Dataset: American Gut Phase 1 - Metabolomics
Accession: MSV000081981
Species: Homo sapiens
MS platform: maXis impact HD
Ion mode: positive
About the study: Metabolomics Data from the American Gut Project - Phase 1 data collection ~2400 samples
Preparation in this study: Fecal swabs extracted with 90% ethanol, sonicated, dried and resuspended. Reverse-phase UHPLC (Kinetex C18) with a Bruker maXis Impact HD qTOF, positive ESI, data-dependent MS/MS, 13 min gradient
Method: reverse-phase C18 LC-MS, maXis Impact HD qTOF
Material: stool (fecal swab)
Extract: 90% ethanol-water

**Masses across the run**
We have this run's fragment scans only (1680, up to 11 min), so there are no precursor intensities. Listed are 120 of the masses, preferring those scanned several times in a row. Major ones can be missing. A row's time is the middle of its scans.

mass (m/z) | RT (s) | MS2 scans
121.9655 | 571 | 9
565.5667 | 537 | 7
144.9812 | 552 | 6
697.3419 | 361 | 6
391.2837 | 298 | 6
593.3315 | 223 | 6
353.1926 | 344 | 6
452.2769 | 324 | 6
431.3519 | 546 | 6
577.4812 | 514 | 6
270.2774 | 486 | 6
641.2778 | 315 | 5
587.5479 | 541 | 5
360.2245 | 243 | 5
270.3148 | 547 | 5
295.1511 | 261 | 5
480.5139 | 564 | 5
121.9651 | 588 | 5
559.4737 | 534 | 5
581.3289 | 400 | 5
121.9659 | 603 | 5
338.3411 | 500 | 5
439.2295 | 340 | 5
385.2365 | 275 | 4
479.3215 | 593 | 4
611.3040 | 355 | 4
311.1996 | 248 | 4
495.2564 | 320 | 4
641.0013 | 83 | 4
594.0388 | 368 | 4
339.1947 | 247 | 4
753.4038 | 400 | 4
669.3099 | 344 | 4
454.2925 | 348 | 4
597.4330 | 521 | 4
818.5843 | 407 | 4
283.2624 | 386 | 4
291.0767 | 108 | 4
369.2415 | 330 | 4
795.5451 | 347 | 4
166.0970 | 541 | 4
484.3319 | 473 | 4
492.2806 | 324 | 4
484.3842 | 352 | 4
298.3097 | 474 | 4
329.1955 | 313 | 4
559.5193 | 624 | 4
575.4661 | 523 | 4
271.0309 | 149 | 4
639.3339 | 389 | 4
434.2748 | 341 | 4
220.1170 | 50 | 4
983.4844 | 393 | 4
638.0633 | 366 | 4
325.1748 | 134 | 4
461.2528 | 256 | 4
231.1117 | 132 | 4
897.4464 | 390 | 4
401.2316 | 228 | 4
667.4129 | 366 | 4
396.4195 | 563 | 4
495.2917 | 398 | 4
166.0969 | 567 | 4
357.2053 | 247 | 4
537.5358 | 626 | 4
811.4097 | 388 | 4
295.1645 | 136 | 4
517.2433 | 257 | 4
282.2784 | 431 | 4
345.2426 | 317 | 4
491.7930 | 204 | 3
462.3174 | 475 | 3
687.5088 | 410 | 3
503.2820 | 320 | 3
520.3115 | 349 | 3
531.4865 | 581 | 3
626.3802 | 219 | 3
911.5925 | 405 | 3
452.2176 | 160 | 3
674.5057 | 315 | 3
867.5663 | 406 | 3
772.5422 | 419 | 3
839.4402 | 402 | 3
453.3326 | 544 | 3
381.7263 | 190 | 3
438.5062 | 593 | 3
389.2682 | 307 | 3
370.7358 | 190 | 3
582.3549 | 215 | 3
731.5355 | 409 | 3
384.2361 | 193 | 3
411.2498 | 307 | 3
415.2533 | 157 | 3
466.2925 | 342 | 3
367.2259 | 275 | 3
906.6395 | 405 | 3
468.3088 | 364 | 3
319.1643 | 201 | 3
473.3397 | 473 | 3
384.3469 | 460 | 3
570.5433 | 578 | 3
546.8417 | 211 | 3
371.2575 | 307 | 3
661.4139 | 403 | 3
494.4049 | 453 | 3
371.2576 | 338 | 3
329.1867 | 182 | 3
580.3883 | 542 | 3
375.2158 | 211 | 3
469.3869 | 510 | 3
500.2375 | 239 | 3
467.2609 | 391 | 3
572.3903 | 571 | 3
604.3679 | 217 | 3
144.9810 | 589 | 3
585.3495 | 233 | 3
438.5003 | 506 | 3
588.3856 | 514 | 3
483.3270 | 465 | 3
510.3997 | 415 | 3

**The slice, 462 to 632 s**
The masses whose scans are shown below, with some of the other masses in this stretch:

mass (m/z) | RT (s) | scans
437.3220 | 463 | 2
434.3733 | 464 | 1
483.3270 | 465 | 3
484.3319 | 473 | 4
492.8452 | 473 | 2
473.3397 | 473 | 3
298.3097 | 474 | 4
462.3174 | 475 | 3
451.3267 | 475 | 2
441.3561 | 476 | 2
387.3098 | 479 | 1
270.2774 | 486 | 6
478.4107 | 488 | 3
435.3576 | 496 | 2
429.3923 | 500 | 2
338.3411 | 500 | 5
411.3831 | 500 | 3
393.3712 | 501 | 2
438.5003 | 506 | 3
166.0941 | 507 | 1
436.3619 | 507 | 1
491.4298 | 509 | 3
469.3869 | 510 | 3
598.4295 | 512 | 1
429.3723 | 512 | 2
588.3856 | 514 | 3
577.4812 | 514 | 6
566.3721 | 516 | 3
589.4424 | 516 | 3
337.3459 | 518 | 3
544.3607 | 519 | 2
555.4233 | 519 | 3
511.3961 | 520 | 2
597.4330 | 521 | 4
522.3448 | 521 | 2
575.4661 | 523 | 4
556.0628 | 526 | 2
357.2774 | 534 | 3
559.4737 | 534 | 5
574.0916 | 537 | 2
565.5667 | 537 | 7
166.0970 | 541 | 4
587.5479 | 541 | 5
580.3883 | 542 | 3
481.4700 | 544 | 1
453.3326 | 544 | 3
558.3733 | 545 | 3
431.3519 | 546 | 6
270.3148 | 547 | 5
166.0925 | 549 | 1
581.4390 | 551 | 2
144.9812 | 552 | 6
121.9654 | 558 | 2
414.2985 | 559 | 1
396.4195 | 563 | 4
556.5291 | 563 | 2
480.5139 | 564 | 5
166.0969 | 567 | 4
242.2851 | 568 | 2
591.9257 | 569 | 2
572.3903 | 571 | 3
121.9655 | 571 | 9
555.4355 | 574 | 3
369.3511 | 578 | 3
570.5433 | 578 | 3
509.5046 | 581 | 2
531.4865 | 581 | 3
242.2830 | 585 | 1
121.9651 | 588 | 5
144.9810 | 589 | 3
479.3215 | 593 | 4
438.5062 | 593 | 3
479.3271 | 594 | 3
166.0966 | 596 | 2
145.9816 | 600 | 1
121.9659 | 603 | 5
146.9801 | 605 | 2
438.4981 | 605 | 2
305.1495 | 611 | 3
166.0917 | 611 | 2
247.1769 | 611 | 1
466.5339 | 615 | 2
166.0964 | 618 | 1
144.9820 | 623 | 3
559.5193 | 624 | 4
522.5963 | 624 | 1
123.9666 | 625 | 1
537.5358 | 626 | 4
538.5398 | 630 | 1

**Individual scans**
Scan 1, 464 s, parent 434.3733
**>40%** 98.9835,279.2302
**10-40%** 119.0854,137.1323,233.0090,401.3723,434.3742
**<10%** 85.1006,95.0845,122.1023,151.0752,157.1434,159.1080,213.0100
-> Small ions: 137.1323 C10H17+, 119.0854 C9H11+, 95.0845 C7H11+, 85.1006 C6H13+.

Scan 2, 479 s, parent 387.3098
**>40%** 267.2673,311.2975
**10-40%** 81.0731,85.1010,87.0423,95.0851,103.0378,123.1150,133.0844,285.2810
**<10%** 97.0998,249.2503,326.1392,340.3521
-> Tentative composition C22H43O5+. This scan alone may not settle the call. Estimated probability 0.71.
Structure candidates for C22H42O5 [M+H]+, most likely first:
  [2-(2-hydroxyethoxy)oxiran-2-yl] octadecanoate, CCCCCCCCCCCCCCCCCC(=O)OC1(OCCO)CO1 (0.09)
  1-(4-acetyloxynonoxy)nonan-4-yl acetate, CCCCCC(CCCOCCCC(CCCCC)OC(C)=O)OC(C)=O (0.03)
  none of these (0.88)
Peak assignments:
  85.1010 C6H13+
  95.0851 C7H11+
  103.0378 C4H7O3+
  267.2673 C18H35O+

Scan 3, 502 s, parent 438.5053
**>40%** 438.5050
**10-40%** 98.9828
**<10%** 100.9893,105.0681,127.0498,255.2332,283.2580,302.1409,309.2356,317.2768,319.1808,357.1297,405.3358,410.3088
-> Reads as inorganic or metal-containing ion. This scan alone may not settle the call. Estimated probability 0.73.

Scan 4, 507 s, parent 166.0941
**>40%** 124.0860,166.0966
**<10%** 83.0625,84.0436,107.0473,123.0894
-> Small ions: 124.0860 C6H10N3+, 84.0436 C4H6NO+.

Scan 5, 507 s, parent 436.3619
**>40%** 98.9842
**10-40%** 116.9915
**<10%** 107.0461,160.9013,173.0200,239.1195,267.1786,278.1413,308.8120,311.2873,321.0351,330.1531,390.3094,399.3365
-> Tentative composition C24H52O4P+. The selected precursor is its M+1 isotope peak. Estimated probability 0.62.

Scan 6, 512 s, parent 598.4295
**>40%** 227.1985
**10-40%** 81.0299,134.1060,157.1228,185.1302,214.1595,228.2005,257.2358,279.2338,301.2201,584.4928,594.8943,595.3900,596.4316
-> Small ions: 157.1228 C9H17O2+.

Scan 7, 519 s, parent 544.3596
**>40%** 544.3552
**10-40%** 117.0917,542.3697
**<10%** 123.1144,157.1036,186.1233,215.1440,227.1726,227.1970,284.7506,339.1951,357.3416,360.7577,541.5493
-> Small ions: 117.0917 C6H13O2+.

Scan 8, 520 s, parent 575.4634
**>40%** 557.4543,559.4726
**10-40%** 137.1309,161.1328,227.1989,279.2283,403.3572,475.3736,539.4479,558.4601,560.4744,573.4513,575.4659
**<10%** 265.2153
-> Tentative composition C36H63O5+.

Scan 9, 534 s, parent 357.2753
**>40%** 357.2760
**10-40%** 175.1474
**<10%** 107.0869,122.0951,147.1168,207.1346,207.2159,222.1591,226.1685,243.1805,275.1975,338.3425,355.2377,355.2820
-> Small ions: 147.1168 C11H15+.

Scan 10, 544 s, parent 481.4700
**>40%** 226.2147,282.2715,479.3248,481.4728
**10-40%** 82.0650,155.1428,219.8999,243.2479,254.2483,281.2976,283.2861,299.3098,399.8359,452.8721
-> Small ions: 82.0650 C5H8N+.

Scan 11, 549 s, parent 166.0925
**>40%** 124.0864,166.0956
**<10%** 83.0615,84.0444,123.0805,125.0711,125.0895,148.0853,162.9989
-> Unassigned.

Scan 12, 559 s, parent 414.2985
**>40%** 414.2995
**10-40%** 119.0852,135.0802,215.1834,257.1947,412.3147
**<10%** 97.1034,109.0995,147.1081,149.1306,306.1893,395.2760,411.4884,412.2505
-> The ion is C26H40NO3+. This scan alone may not settle the call.

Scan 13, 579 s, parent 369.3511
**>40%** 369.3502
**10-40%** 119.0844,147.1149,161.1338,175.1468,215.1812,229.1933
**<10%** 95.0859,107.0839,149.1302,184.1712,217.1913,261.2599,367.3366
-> The ion is C27H45+.

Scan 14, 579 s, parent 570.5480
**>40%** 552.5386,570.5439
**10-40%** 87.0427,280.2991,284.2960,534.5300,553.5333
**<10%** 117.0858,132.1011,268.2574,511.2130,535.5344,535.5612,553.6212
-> The ion is C35H72NO4+. This scan alone may not settle the call.

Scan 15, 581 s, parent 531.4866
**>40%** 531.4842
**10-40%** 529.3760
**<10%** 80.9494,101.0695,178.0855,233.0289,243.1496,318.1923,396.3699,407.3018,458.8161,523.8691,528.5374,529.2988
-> Tentative composition C32H64N2NaO2+. Another ion of the same compound would help confirm this.

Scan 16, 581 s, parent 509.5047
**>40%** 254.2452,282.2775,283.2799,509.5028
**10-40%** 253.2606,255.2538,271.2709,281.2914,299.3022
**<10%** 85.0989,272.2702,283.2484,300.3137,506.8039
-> Tentative composition C32H65N2O2+. This scan alone may not settle the call.

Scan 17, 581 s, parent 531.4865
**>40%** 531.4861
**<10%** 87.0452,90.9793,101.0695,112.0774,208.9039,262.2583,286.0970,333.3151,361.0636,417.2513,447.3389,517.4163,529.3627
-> Tentative composition C32H64N2NaO2+. Another ion of the same compound would help confirm this.

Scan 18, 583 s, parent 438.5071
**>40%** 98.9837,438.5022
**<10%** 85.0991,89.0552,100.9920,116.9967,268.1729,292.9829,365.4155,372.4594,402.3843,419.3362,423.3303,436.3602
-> Reads as inorganic or metal-containing ion. Estimated probability 0.80.

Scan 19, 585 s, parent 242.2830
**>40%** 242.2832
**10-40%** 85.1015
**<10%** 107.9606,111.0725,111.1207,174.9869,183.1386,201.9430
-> Tentative composition C16H36N+.

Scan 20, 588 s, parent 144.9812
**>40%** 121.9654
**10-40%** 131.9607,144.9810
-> Reads as inorganic or metal-containing ion. Estimated probability 0.80.

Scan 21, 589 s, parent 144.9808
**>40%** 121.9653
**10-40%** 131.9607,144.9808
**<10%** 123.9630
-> Reads as inorganic or metal-containing ion. Estimated probability 0.80.

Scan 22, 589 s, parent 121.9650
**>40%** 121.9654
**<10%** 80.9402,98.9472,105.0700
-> Reads as inorganic or metal-containing ion. This scan alone may not settle the call. Estimated probability 0.73.

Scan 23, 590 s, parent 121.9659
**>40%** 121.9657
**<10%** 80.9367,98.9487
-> Reads as inorganic or metal-containing ion. This scan alone may not settle the call. Estimated probability 0.64.

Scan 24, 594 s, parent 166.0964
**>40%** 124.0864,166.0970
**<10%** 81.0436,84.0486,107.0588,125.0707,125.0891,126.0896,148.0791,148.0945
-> Likely formula C8H11N3O ([M+H]+, ion C8H12N3O+). This scan alone may not settle the call. Estimated probability 0.82.
Structure candidates for C8H11N3O [M+H]+, most likely first:
  CC(=O)Nc1cnc(C)nc1C (in silico) (0.06)
  N-(2,5-dimethylpyrimidin-4-yl)acetamide, CC(=O)Nc1nc(C)ncc1C (in silico) (0.05)
  N-(4,6-dimethylpyrimidin-2-yl)acetamide, CC(=O)Nc1nc(C)cc(C)n1 (0.05)
  1-(4,6-dimethyl-1,3,5-triazin-2-yl)propan-2-one, CC(=O)Cc1nc(C)nc(C)n1 (0.05)
  none of these (0.79)
Peak assignments:
  124.0864 C6H10N3+ (loss of C2H2O)
  125.0707 C6H9N2O+ (loss of C2H3N)
  166.0970 C8H12N3O+ precursor

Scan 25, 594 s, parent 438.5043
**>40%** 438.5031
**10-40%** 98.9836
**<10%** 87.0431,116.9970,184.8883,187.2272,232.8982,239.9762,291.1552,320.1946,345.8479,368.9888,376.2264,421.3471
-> Reads as inorganic or metal-containing ion. This scan alone may not settle the call. Estimated probability 0.66.

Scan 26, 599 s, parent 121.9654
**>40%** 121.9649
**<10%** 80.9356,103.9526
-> Reads as inorganic or metal-containing ion. This scan alone may not settle the call. Estimated probability 0.74.

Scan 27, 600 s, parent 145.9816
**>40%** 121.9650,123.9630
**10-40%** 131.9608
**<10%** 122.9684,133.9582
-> Reads as inorganic or metal-containing ion. Estimated probability 0.80.

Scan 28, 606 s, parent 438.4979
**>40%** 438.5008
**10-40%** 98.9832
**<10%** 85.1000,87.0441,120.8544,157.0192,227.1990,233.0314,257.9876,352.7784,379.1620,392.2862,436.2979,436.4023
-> Small ions: 87.0441 C4H7O2+, 85.1000 C6H13+.

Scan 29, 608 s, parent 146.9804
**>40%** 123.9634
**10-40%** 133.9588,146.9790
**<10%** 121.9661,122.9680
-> Reads as inorganic or metal-containing ion. Estimated probability 0.80.

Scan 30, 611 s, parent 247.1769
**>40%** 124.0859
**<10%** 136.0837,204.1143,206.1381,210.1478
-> Formula candidates: C10H23N4O3+ 0.14.

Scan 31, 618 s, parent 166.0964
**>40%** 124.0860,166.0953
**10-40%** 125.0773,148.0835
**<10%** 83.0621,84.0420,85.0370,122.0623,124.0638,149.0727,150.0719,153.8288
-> Neutral losses: C2H2O to 124.0860. Small ions: 124.0860 C6H10N3+. Formula candidates: C8H12N3O+ 0.71. If right, neutral C8H11N3O, [M+H]+.

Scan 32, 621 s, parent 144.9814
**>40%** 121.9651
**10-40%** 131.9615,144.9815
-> Reads as inorganic or metal-containing ion. Estimated probability 0.80.

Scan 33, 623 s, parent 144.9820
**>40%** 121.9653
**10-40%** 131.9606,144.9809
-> Reads as inorganic or metal-containing ion. Estimated probability 0.80.

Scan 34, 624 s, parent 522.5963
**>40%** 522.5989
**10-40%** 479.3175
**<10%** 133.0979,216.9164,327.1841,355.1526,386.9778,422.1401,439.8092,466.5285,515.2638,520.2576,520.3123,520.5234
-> Tentative composition C36H76N+. This scan alone may not settle the call.

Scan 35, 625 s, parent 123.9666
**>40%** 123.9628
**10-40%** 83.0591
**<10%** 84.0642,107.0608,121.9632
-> Reads as inorganic or metal-containing ion. This scan alone may not settle the call. Estimated probability 0.64.

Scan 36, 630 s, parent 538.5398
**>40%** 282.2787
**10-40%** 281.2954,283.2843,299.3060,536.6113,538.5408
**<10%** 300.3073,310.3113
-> Tentative composition C34H69N2O2+. The selected precursor is its M+1 isotope peak. Estimated probability 0.80.

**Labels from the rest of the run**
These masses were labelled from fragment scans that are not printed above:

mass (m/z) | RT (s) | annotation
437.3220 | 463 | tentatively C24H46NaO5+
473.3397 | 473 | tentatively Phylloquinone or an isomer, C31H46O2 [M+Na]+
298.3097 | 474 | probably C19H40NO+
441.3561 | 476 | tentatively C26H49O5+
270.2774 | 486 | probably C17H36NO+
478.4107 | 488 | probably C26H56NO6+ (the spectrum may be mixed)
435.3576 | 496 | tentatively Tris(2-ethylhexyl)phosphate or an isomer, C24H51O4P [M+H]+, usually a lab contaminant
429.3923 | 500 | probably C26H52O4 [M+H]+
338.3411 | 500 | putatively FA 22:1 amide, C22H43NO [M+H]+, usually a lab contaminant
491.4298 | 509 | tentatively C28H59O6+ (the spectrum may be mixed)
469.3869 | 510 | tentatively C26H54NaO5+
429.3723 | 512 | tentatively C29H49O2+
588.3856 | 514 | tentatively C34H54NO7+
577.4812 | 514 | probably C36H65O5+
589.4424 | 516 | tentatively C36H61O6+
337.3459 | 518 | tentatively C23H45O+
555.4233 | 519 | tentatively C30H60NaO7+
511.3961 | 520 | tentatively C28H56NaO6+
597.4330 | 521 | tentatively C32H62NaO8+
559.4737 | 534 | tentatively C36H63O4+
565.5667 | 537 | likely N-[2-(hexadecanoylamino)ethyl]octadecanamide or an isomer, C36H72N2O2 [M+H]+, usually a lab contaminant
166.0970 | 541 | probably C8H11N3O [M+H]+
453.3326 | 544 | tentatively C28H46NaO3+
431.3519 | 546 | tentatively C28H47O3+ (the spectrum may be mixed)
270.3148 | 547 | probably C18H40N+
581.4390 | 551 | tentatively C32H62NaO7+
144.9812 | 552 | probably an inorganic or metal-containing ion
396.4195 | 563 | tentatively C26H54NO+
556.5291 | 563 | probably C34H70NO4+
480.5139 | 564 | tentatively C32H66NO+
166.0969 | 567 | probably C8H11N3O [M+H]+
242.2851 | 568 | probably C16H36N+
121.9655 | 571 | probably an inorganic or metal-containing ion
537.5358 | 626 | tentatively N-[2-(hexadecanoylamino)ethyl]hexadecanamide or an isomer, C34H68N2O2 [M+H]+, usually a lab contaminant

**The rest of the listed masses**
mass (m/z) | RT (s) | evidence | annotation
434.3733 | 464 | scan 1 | unassigned
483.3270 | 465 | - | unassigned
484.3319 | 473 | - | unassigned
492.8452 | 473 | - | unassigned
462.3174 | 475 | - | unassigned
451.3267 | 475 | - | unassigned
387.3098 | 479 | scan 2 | tentatively C22H43O5+
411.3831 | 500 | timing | probably [M+H-H2O]+ of the molecule that gives 429.3923 (C26H52O4)
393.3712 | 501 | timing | probably [M+H-2H2O]+ of the molecule that gives 429.3923 (C26H52O4)
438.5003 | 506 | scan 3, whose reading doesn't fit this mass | unassigned
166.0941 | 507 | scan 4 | unassigned
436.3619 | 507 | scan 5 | perhaps an isotope peak of C24H52O4P+
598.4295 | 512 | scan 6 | unassigned
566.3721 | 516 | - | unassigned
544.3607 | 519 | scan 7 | unassigned
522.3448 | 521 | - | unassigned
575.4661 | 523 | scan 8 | tentatively C36H63O5+
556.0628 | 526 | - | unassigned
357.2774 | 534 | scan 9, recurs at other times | unassigned (perhaps background, or a peak's tail)
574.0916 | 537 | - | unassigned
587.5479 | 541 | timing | probably [M+Na]+ of the molecule that gives 565.5667 (likely N-[2-(hexadecanoylamino)ethyl]octadecanamide or an isomer), usually a lab contaminant
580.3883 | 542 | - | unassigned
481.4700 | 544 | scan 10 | unassigned
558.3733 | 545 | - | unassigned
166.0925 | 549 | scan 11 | unassigned
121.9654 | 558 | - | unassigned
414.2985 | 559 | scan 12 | probably C26H40NO3+
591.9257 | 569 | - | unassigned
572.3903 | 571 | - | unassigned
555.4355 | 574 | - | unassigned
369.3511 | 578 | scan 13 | probably C27H45+
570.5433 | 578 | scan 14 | probably C35H72NO4+
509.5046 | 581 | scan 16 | tentatively C32H65N2O2+
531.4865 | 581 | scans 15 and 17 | tentatively C32H64N2NaO2+
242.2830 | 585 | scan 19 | tentatively C16H36N+
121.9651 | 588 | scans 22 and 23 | probably an inorganic or metal-containing ion
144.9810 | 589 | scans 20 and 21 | probably an inorganic or metal-containing ion
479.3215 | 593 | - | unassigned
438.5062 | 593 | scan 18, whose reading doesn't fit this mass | unassigned
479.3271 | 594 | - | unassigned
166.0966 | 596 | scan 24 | probably C8H11N3O [M+H]+
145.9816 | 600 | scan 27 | probably an inorganic or metal-containing ion
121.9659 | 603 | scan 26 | probably an inorganic or metal-containing ion
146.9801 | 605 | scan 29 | probably an inorganic or metal-containing ion
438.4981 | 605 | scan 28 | unassigned
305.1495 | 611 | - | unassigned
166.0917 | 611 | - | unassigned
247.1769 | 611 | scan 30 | unassigned
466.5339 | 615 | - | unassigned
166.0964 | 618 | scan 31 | unassigned
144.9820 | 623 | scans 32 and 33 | probably an inorganic or metal-containing ion
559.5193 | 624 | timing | probably [M+Na]+ of the molecule that gives 537.5358 (tentatively N-[2-(hexadecanoylamino)ethyl]hexadecanamide or an isomer), usually a lab contaminant
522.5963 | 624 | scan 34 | tentatively C36H76N+
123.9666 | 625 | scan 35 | probably an inorganic or metal-containing ion
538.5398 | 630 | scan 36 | perhaps an isotope peak of C34H69N2O2+

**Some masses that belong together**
- At 500 s, 3 masses probably come from one molecule, C26H52O4: 429.3923 [M+H]+, 411.3831 [M+H-H2O]+ and 393.3712 [M+H-2H2O]+.
- At 537 s, 2 masses probably come from one molecule, likely N-[2-(hexadecanoylamino)ethyl]octadecanamide or an isomer (C36H72N2O2), usually a lab contaminant: 565.5667 [M+H]+ and 587.5479 [M+Na]+.
- At 626 s, 2 masses probably come from one molecule, tentatively N-[2-(hexadecanoylamino)ethyl]hexadecanamide or an isomer (C34H68N2O2), usually a lab contaminant: 537.5358 [M+H]+ and 559.5193 [M+Na]+.